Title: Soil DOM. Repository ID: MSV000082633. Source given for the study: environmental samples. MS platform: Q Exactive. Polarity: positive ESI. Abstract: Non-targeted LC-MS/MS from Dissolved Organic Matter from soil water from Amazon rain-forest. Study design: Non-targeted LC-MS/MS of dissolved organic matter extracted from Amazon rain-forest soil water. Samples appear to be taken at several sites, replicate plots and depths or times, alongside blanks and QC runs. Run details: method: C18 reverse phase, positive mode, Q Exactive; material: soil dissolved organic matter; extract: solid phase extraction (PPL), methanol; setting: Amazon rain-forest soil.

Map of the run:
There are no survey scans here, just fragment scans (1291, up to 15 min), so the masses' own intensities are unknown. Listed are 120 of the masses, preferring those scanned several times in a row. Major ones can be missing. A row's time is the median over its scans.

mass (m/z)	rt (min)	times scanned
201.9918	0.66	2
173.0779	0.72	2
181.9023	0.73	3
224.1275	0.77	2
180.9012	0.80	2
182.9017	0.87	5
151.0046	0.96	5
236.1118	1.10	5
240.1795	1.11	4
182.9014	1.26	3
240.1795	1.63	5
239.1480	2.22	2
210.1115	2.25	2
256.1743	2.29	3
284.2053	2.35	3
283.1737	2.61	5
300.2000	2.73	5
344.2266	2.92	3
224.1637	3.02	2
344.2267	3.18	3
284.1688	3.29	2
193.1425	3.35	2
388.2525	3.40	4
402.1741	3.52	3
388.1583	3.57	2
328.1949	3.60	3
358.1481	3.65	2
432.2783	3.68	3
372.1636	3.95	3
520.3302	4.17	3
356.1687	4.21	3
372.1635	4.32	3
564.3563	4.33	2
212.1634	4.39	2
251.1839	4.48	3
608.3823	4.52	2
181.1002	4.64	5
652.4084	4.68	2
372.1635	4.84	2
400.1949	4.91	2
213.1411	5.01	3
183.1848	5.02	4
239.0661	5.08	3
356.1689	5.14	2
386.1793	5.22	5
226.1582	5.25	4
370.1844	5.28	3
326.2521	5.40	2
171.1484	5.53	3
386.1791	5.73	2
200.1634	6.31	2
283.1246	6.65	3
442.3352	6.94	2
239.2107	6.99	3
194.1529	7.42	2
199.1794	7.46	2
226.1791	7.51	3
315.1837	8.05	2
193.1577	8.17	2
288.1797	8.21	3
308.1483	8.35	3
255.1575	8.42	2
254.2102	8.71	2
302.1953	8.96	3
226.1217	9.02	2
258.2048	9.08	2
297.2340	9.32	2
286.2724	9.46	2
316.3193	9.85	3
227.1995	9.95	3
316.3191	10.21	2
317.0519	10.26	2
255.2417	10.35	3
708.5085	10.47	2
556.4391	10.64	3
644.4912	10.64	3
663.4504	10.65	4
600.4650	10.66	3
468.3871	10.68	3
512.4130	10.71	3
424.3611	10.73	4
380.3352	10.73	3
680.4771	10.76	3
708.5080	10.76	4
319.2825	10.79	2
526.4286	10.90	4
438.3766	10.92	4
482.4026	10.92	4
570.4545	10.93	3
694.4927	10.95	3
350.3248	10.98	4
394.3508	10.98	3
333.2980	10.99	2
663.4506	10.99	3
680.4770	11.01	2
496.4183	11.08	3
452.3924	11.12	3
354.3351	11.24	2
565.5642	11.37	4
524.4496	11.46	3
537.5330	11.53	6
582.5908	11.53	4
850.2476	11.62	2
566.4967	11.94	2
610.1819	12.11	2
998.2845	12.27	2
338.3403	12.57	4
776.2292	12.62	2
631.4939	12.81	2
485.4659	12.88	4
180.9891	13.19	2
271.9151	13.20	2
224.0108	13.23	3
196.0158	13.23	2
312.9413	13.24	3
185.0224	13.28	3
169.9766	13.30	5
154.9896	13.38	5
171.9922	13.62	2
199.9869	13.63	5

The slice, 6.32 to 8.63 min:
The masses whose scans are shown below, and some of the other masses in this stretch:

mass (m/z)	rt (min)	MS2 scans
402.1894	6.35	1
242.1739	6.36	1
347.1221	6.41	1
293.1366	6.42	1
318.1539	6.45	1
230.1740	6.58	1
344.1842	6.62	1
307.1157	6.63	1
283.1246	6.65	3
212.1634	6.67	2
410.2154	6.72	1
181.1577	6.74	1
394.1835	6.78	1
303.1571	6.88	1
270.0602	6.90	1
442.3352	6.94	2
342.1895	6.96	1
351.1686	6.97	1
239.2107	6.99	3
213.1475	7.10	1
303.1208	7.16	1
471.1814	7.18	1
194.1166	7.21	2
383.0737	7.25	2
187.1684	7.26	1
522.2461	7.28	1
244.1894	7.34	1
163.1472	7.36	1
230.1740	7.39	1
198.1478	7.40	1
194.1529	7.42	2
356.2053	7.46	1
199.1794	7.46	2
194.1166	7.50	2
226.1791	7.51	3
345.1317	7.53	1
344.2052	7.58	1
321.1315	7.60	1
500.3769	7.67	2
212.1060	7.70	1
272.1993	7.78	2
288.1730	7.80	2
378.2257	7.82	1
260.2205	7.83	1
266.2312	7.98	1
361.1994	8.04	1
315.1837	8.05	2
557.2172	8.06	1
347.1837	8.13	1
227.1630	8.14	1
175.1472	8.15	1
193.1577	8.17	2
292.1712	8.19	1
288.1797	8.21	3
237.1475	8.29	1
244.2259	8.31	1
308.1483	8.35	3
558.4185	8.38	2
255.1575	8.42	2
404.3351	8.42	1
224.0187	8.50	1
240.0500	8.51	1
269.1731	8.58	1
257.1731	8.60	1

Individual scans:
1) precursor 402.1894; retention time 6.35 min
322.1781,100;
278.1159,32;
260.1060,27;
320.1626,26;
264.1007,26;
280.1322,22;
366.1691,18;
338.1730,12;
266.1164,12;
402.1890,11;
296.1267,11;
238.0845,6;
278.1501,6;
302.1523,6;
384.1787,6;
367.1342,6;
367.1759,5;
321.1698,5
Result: Likely formula C22H27NO6 ([M+H]+, ion C22H28NO6+). Estimated probability 0.95.
Assigned peaks: m/z 238.0845 C15H12NO2+ loss of C7H16O4; m/z 266.1164 C17H16NO2+ loss of C5H12O4; m/z 280.1322 C18H18NO2+ loss of C4H10O4; m/z 296.1267 C18H18NO3+ loss of C4H10O3; m/z 302.1523 C21H20NO+; m/z 320.1626 C21H22NO2+; m/z 322.1781 C21H24NO2+ loss of CH4O4; m/z 338.1730 C21H24NO3+ loss of CH2O2 + H2O; m/z 366.1691 C22H24NO4+ loss of 2 H2O; m/z 384.1787 C22H26NO5+ loss of H2O; m/z 402.1890 precursor

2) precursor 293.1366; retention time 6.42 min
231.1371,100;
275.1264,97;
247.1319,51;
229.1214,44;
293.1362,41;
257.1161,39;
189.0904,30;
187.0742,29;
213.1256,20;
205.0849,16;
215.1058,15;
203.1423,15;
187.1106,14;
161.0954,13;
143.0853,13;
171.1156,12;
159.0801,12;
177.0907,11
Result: Composition C16H21O5+; not identified further. Estimated probability 0.99.
Assigned peaks: m/z 143.0853 C11H11+ loss of C5H10O5; m/z 159.0801 C11H11O+ loss of C5H10O4; m/z 161.0954 C11H13O+ loss of C5H8O4; m/z 171.1156 C13H15+ loss of C3H6O5; m/z 177.0907 C11H13O2+ loss of C5H8O3; m/z 187.0742 C12H11O2+ loss of C4H10O3; m/z 187.1106 C13H15O+ loss of C3H6O4; m/z 189.0904 C12H13O2+ loss of C4H8O3; m/z 203.1423 C14H19O+ loss of C2H2O4; m/z 205.0849 C12H13O3+ loss of C4H8O2; m/z 213.1256 C15H17O+ loss of CH4O4; m/z 215.1058 C14H15O2+ loss of C2H6O3; m/z 229.1214 C15H17O2+ loss of CH2O2 + H2O; m/z 231.1371 C15H19O2+ loss of CH2O3; m/z 247.1319 C15H19O3+ loss of CH2O2; m/z 257.1161 C16H17O3+ loss of 2 H2O; m/z 275.1264 C16H19O4+ loss of H2O; m/z 293.1362 precursor

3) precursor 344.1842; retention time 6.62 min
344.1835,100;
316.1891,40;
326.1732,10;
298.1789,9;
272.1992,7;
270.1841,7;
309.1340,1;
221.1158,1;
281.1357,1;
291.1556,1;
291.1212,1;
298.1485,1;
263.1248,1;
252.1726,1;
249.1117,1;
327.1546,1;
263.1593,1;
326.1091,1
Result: Composition C20H26NO4+; not identified further. Estimated probability 1.00.
Assigned peaks: m/z 270.1841 C18H24NO+ loss of C2H2O3; m/z 272.1992 C18H26NO+ loss of C2O3; m/z 298.1789 C19H24NO2+ loss of CH2O2; m/z 316.1891 C19H26NO3+ loss of CO; m/z 326.1732 C20H24NO3+ loss of H2O; m/z 344.1835 precursor

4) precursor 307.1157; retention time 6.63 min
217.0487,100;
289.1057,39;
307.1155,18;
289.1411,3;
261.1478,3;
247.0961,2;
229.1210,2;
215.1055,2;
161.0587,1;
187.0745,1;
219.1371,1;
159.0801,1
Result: Likely formula C16H18O6 ([M+H]+, ion C16H19O6+). Estimated probability 0.94.
Assigned peaks: m/z 217.0487 C12H9O4+ loss of C4H10O2; m/z 289.1057 C16H17O5+ loss of H2O; m/z 307.1155 precursor

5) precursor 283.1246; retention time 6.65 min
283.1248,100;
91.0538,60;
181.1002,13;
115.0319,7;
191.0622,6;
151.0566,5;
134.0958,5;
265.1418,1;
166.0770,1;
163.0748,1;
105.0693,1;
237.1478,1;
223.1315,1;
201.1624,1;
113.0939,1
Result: Composition C17H19N2S+; not identified further. Estimated probability 0.98. Class: Benzene and substituted derivatives.
Assigned peaks: m/z 91.0538 C7H7+ loss of C10H12N2S; m/z 115.0319 C4H7N2S+ loss of C13H12; m/z 134.0958 C9H12N+ loss of C8H7NS; m/z 151.0566 C9H11S+ loss of C8H8N2; m/z 181.1002 C14H13+ loss of C3H6N2S; m/z 191.0622 C10H11N2S+ loss of C7H8; m/z 283.1248 precursor

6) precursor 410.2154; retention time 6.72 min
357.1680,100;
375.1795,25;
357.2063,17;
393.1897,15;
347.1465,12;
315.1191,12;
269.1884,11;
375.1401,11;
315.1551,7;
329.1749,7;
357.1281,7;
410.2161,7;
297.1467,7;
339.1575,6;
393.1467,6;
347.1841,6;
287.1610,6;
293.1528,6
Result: Likely formula C21H28O7 ([M+NH4]+, ion C21H32NO7+). Estimated probability 0.92.
Assigned peaks: m/z 269.1884 C19H25O+ loss of C2H7NO6; m/z 293.1528 C20H21O2+; m/z 297.1467 C19H21O3+; m/z 339.1575 C21H23O4+; m/z 347.1465 C19H23O6+; m/z 347.1841 C20H27O5+ loss of CH5NO2; m/z 357.1680 C21H25O5+ loss of 2 H2O + NH3; m/z 375.1795 C21H27O6+ loss of H2O + NH3; m/z 393.1897 C21H29O7+ loss of NH3; m/z 410.2161 precursor

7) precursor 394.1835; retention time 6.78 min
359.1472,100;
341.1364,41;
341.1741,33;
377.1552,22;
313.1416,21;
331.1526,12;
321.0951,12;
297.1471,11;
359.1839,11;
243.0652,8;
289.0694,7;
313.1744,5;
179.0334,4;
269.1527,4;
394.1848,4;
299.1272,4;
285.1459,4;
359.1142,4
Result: Likely formula C20H24O7 ([M+NH4]+, ion C20H28NO7+). Estimated probability 0.73.
Assigned peaks: m/z 179.0334 C9H7O4+; m/z 269.1527 C18H21O2+ loss of C2H7NO5; m/z 297.1471 C19H21O3+; m/z 313.1416 C19H21O4+; m/z 321.0951 C16H17O7+ loss of C4H11N; m/z 331.1526 C19H23O5+ loss of CH5NO2; m/z 341.1364 C20H21O5+ loss of 2 H2O + NH3; m/z 359.1472 C20H23O6+ loss of H2O + NH3; m/z 394.1848 precursor
Possible structures for C20H24O7 [M+NH4]+ (probability): Ailanthone, C=C1C(O)C2(O)OCC34C(CC5C(C)=CC(=O)C(O)C5(C)C23)OC(=O)CC14: 26%; none of these: 74%

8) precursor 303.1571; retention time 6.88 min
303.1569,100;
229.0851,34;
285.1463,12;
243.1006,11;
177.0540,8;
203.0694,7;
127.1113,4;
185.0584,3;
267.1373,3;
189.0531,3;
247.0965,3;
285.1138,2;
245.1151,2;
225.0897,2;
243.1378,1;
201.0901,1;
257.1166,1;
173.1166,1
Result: Composition C18H23O4+; not identified further. Estimated probability 0.95.
Assigned peaks: m/z 127.1113 C8H15O+ loss of C10H8O3; m/z 177.0540 C10H9O3+ loss of C8H14O; m/z 185.0584 C12H9O2+ loss of C6H14O2; m/z 189.0531 C11H9O3+ loss of C7H14O; m/z 201.0901 C13H13O2+ loss of C5H10O2; m/z 203.0694 C12H11O3+ loss of C6H12O; m/z 225.0897 C15H13O2+; m/z 229.0851 C14H13O3+ loss of C4H10O; m/z 243.1006 C15H15O3+ loss of C3H8O; m/z 243.1378 C16H19O2+ loss of C2H4O2; m/z 257.1166 C16H17O3+ loss of C2H6O; m/z 267.1373 C18H19O2+ loss of 2 H2O; m/z 303.1569 precursor

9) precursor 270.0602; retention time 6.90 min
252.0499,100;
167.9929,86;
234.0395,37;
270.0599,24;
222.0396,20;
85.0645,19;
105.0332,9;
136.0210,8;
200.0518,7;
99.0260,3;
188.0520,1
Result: Likely formula C12H15NO2S2 ([M+H]+, ion C12H16NO2S2+). Estimated probability 0.99. Class: Benzothiazoles.
Assigned peaks: m/z 85.0645 C5H9O+ loss of C7H7NOS2; m/z 105.0332 C7H5O+ loss of C5H11NOS2; m/z 136.0210 C7H6NS+ loss of C5H10O2S; m/z 167.9929 C7H6NS2+ loss of C5H10O2; m/z 200.0518 C12H10NS+; m/z 222.0396 C11H12NS2+ loss of CH4O2; m/z 234.0395 C12H12NS2+ loss of 2 H2O; m/z 252.0499 C12H14NOS2+ loss of H2O; m/z 270.0599 precursor
Possible structures for C12H15NO2S2 [M+H]+ (probability): CC(O)(CCO)CSc1nc2ccccc2s1 (in silico): 14%; none of these: 86%

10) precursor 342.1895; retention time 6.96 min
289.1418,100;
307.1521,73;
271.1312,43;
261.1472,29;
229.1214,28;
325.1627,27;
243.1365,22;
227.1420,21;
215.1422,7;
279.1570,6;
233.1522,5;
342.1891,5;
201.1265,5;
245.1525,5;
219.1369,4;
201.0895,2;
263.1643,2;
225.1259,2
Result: Likely formula C17H24O6 ([M+NH4]+, ion C17H28NO6+). Estimated probability 0.98.
Assigned peaks: m/z 201.1265 C14H17O+; m/z 215.1422 C15H19O+; m/z 219.1369 C14H19O2+ loss of C3H9NO4; m/z 227.1420 C16H19O+; m/z 229.1214 C15H17O2+; m/z 233.1522 C15H21O2+ loss of C2H7NO4; m/z 243.1365 C16H19O2+; m/z 245.1525 C16H21O2+; m/z 261.1472 C16H21O3+; m/z 271.1312 C17H19O3+; m/z 279.1570 C16H23O4+ loss of CH5NO2; m/z 289.1418 C17H21O4+ loss of 2 H2O + NH3; m/z 307.1521 C17H23O5+ loss of H2O + NH3; m/z 325.1627 C17H25O6+ loss of NH3; m/z 342.1891 precursor

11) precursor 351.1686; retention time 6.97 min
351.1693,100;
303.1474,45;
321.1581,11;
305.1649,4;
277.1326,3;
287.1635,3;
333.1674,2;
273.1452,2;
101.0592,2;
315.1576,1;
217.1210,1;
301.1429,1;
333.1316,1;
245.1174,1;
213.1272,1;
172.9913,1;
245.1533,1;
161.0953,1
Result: Composition C21H23N2O3+; not identified further. Estimated probability 1.00.
Assigned peaks: m/z 277.1326 C18H17N2O+ loss of C3H6O2; m/z 303.1474 C20H19N2O+ loss of CH4O2; m/z 321.1581 C20H21N2O2+ loss of CH2O; m/z 351.1693 precursor

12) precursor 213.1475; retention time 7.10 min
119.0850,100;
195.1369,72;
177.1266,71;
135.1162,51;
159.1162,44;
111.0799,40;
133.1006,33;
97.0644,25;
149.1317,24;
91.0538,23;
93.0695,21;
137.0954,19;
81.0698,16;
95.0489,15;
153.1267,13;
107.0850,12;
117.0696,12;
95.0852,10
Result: Likely formula C12H20O3 ([M+H]+, ion C12H21O3+). Estimated probability 0.88.
Assigned peaks: m/z 81.0698 C6H9+ loss of C6H12O3; m/z 91.0538 C7H7+; m/z 93.0695 C7H9+ loss of C5H12O3; m/z 95.0489 C6H7O+ loss of C6H14O2; m/z 95.0852 C7H11+ loss of C5H10O3; m/z 97.0644 C6H9O+ loss of C6H12O2; m/z 107.0850 C8H11+ loss of C4H10O3; m/z 111.0799 C7H11O+ loss of C5H10O2; m/z 117.0696 C9H9+; m/z 119.0850 C9H11+; m/z 133.1006 C10H13+; m/z 135.1162 C10H15+ loss of C2H6O3; m/z 137.0954 C9H13O+ loss of C3H8O2; m/z 149.1317 C11H17+ loss of CH2O2 + H2O; m/z 153.1267 C10H17O+ loss of C2H4O2; m/z 159.1162 C12H15+ loss of 3 H2O; m/z 177.1266 C12H17O+ loss of 2 H2O; m/z 195.1369 C12H19O2+ loss of H2O

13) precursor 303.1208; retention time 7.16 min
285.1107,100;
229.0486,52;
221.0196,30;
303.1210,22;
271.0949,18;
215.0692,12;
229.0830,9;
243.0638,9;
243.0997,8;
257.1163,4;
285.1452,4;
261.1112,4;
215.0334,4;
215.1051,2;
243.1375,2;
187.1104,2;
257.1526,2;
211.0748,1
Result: Likely formula C17H18O5 ([M+H]+, ion C17H19O5+). Estimated probability 0.89.
Assigned peaks: m/z 215.0692 C13H11O3+ loss of C4H8O2; m/z 229.0486 C13H9O4+ loss of C4H10O; m/z 243.0638 C14H11O4+ loss of C3H8O; m/z 243.0997 C15H15O3+ loss of C2H4O2; m/z 257.1163 C16H17O3+ loss of CH2O2; m/z 271.0949 C16H15O4+ loss of CH4O; m/z 285.1107 C17H17O4+ loss of H2O; m/z 303.1210 precursor

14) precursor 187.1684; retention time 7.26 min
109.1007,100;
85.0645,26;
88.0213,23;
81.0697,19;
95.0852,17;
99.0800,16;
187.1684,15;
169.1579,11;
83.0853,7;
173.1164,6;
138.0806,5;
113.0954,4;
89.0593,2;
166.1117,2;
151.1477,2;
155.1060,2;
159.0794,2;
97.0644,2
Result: Likely formula C11H22O2 ([M+H]+, ion C11H23O2+). Estimated probability 0.95.
Assigned peaks: m/z 81.0697 C6H9+; m/z 83.0853 C6H11+ loss of C5H12O2; m/z 85.0645 C5H9O+ loss of C6H14O; m/z 95.0852 C7H11+; m/z 99.0800 C6H11O+ loss of C5H12O; m/z 109.1007 C8H13+; m/z 169.1579 C11H21O+ loss of H2O; m/z 187.1684 precursor
Possible structures for C11H22O2 [M+H]+ (probability): 2-butyl-4,6-dimethyloxan-4-ol, CCCCC1CC(C)(O)CC(C)O1: 10%; undec-2-ene-1,4-diol, CCCCCCCC(O)C=CCO: 8%; 2-hydroxyundecan-4-one, CCCCCCCC(=O)CC(C)O: 4%; 2-Hydroxyundecan-6-one, CCCCCC(=O)CCCC(C)O: 4%; none of these: 74%

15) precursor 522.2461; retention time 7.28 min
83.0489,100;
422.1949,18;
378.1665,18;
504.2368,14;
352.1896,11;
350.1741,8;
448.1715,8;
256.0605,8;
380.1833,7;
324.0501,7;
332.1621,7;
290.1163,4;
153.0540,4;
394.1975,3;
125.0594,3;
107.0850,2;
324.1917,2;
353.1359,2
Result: Composition C30H36NO7+; not identified further. Estimated probability 0.95.
Assigned peaks: m/z 83.0489 C5H7O+; m/z 350.1741 C22H24NO3+ loss of C8H12O4; m/z 352.1896 C22H26NO3+ loss of C8H10O4; m/z 378.1665 C20H26O7+•; m/z 380.1833 C23H26NO4+ loss of C7H10O3; m/z 422.1949 C25H28NO5+ loss of C5H8O2; m/z 504.2368 C30H34NO6+ loss of H2O

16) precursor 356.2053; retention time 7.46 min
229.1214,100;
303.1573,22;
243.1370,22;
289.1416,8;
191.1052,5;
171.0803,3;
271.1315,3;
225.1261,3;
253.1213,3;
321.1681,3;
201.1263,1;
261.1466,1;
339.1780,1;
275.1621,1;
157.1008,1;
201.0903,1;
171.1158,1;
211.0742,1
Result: Ion formula probably C18H30NO6+. Estimated probability 0.70.
Assigned peaks: m/z 191.1052 C12H15O2+ loss of C6H15NO4; m/z 229.1214 C15H17O2+; m/z 243.1370 C16H19O2+; m/z 289.1416 C17H21O4+; m/z 303.1573 C18H23O4+ loss of 2 H2O + NH3

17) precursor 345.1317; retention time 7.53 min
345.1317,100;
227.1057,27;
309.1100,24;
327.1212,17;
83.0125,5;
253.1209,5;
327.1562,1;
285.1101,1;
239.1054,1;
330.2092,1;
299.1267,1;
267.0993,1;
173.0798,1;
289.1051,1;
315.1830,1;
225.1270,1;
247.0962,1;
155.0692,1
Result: Composition C19H21O6+; not identified further. Estimated probability 1.00.
Assigned peaks: m/z 83.0125 C4H3O2+; m/z 227.1057 C15H15O2+ loss of C4H6O4; m/z 239.1054 C16H15O2+ loss of C3H6O4; m/z 253.1209 C17H17O2+ loss of C2H4O4; m/z 285.1101 C17H17O4+ loss of C2H4O2; m/z 309.1100 C19H17O4+ loss of 2 H2O; m/z 327.1212 C19H19O5+ loss of H2O; m/z 345.1317 precursor

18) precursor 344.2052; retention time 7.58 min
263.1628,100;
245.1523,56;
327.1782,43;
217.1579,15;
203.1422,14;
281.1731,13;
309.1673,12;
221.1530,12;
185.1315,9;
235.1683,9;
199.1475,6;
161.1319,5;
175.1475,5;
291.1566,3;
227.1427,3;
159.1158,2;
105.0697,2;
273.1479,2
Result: Likely formula C17H26O6 ([M+NH4]+, ion C17H30NO6+). Estimated probability 0.99.
Assigned peaks: m/z 161.1319 C12H17+ loss of C5H13NO6; m/z 175.1475 C13H19+ loss of C4H11NO6; m/z 185.1315 C14H17+; m/z 199.1475 C15H19+; m/z 203.1422 C14H19O+; m/z 217.1579 C15H21O+; m/z 221.1530 C14H21O2+ loss of C3H9NO4; m/z 235.1683 C15H23O2+ loss of C2H7NO4; m/z 245.1523 C16H21O2+; m/z 263.1628 C16H23O3+; m/z 281.1731 C16H25O4+ loss of CH5NO2; m/z 327.1782 C17H27O6+ loss of NH3

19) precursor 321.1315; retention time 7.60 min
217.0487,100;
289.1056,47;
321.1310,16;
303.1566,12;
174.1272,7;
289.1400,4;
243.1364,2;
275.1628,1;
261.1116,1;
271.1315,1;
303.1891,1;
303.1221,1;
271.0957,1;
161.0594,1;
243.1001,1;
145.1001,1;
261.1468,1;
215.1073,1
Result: Likely formula C17H20O6 ([M+H]+, ion C17H21O6+). Estimated probability 0.94.
Assigned peaks: m/z 217.0487 C12H9O4+ loss of C5H12O2; m/z 289.1056 C16H17O5+ loss of CH4O; m/z 321.1310 precursor

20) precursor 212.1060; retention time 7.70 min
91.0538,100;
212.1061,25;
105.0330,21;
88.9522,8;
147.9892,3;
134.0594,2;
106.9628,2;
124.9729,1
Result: Composition C14H14NO+; not identified further. Estimated probability 1.00. Class: Benzene and substituted derivatives.
Assigned peaks: m/z 91.0538 C7H7+ loss of C7H7NO; m/z 105.0330 C7H5O+ loss of C7H9N; m/z 212.1061 precursor

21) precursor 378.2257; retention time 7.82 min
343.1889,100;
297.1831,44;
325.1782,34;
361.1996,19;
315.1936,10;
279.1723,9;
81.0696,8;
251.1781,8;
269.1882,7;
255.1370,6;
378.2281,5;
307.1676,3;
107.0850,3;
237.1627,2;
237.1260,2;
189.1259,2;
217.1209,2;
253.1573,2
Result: Likely formula C21H28O5 ([M+NH4]+, ion C21H32NO5+). Estimated probability 0.99.
Assigned peaks: m/z 81.0696 C6H9+; m/z 251.1781 C19H23+; m/z 269.1882 C19H25O+ loss of C2H7NO4; m/z 279.1723 C20H23O+; m/z 297.1831 C20H25O2+; m/z 315.1936 C20H27O3+ loss of CH5NO2; m/z 325.1782 C21H25O3+ loss of 2 H2O + NH3; m/z 343.1889 C21H27O4+ loss of H2O + NH3; m/z 361.1996 C21H29O5+ loss of NH3; m/z 378.2281 precursor

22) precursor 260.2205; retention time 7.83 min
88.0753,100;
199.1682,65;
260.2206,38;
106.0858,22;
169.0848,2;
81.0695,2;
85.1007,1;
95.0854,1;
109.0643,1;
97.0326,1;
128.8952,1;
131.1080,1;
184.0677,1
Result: Composition C14H30NO3+; not identified further. Estimated probability 1.00. Class: Fatty Acyls.
Assigned peaks: m/z 88.0753 C4H10NO+ loss of C10H20O2; m/z 106.0858 C4H12NO2+ loss of C10H18O; m/z 199.1682 C12H23O2+ loss of C2H7NO; m/z 260.2206 precursor

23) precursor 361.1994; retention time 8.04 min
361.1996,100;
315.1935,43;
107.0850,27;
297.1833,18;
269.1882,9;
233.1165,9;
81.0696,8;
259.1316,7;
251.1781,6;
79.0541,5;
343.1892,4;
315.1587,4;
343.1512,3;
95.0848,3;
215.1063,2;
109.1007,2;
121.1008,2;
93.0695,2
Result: Composition C21H29O5+; not identified further. Estimated probability 0.99.
Assigned peaks: m/z 79.0541 C6H7+; m/z 81.0696 C6H9+; m/z 93.0695 C7H9+; m/z 95.0848 C7H11+; m/z 107.0850 C8H11+; m/z 109.1007 C8H13+; m/z 121.1008 C9H13+; m/z 215.1063 C14H15O2+ loss of C7H14O3; m/z 233.1165 C14H17O3+ loss of C7H12O2; m/z 251.1781 C19H23+ loss of C2H6O5; m/z 259.1316 C16H19O3+ loss of C5H10O2; m/z 269.1882 C19H25O+ loss of C2H4O4; m/z 297.1833 C20H25O2+ loss of CH2O2 + H2O; m/z 315.1587 C19H23O4+ loss of C2H6O; m/z 315.1935 C20H27O3+ loss of CH2O2; m/z 343.1892 C21H27O4+ loss of H2O; m/z 361.1996 precursor

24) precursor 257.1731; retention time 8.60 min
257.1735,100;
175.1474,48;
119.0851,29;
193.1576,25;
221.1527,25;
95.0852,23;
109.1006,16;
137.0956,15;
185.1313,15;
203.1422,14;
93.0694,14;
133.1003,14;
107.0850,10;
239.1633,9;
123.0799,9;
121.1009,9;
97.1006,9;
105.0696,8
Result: A weak lead: FA 14:2;O2, C14H24O4, [M+H]+. Estimated probability 0.66.
Assigned peaks: m/z 93.0694 C7H9+ loss of C7H16O4; m/z 95.0852 C7H11+ loss of C7H14O4; m/z 97.1006 C7H13+ loss of C7H12O4; m/z 105.0696 C8H9+; m/z 107.0850 C8H11+ loss of C6H14O4; m/z 109.1006 C8H13+ loss of C6H12O4; m/z 119.0851 C9H11+; m/z 121.1009 C9H13+ loss of C5H12O4; m/z 123.0799 C8H11O+ loss of C6H14O3; m/z 133.1003 C10H13+; m/z 137.0956 C9H13O+ loss of C5H12O3; m/z 175.1474 C13H19+; m/z 185.1313 C14H17+; m/z 193.1576 C13H21O+ loss of CH2O2 + H2O; m/z 203.1422 C14H19O+ loss of 3 H2O; m/z 221.1527 C14H21O2+ loss of 2 H2O; m/z 239.1633 C14H23O3+ loss of H2O; m/z 257.1735 precursor

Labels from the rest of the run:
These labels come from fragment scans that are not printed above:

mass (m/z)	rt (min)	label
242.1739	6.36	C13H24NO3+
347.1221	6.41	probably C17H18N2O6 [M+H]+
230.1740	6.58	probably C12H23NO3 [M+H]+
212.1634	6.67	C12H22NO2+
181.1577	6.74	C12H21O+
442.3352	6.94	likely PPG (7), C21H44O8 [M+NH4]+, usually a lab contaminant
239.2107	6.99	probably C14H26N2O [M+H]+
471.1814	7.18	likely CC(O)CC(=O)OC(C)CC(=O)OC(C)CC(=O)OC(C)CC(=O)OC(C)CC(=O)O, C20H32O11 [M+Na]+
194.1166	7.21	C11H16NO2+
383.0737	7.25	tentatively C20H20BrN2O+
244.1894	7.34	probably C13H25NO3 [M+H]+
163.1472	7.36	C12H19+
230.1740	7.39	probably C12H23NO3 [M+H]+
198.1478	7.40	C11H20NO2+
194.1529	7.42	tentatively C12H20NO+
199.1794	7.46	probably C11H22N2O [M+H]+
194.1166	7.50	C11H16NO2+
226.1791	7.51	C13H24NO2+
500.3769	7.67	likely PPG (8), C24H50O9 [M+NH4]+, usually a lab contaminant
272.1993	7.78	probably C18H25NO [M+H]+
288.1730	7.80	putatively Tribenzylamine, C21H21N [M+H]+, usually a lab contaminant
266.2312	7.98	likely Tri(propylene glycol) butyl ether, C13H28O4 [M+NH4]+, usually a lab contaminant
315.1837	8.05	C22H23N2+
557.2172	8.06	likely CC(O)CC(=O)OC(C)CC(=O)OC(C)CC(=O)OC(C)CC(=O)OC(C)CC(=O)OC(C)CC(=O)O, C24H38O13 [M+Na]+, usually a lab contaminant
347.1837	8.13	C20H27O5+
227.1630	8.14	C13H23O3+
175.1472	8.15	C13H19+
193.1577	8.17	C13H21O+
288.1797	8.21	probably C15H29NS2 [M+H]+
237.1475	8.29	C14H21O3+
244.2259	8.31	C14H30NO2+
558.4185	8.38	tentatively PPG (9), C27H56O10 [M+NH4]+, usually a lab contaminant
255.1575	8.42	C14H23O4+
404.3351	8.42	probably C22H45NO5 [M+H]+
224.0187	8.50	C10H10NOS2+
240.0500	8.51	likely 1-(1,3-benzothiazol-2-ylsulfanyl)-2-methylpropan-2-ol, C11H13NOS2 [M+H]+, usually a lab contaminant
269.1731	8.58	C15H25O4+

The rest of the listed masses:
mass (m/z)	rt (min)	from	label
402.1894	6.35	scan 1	probably C22H27NO6 [M+H]+
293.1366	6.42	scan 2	C16H21O5+
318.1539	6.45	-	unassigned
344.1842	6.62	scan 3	C20H26NO4+
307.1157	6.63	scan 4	probably C16H18O6 [M+H]+
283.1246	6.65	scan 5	C17H19N2S+
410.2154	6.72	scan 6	probably C21H28O7 [M+NH4]+
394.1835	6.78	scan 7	probably C20H24O7 [M+NH4]+
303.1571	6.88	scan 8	C18H23O4+
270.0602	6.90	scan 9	probably C12H15NO2S2 [M+H]+
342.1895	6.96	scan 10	probably C17H24O6 [M+NH4]+
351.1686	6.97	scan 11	C21H23N2O3+
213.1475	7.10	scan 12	probably C12H20O3 [M+H]+
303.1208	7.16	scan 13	probably C17H18O5 [M+H]+
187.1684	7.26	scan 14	probably C11H22O2 [M+H]+
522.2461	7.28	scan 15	C30H36NO7+
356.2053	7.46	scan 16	tentatively C18H30NO6+
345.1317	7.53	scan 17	C19H21O6+
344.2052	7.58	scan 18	probably C17H26O6 [M+NH4]+
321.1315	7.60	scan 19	probably C17H20O6 [M+H]+
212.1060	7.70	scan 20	C14H14NO+
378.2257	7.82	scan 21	probably C21H28O5 [M+NH4]+
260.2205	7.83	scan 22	C14H30NO3+
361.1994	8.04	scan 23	C21H29O5+
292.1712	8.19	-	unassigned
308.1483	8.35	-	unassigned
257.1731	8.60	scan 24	tentatively FA 14:2;O2, C14H24O4 [M+H]+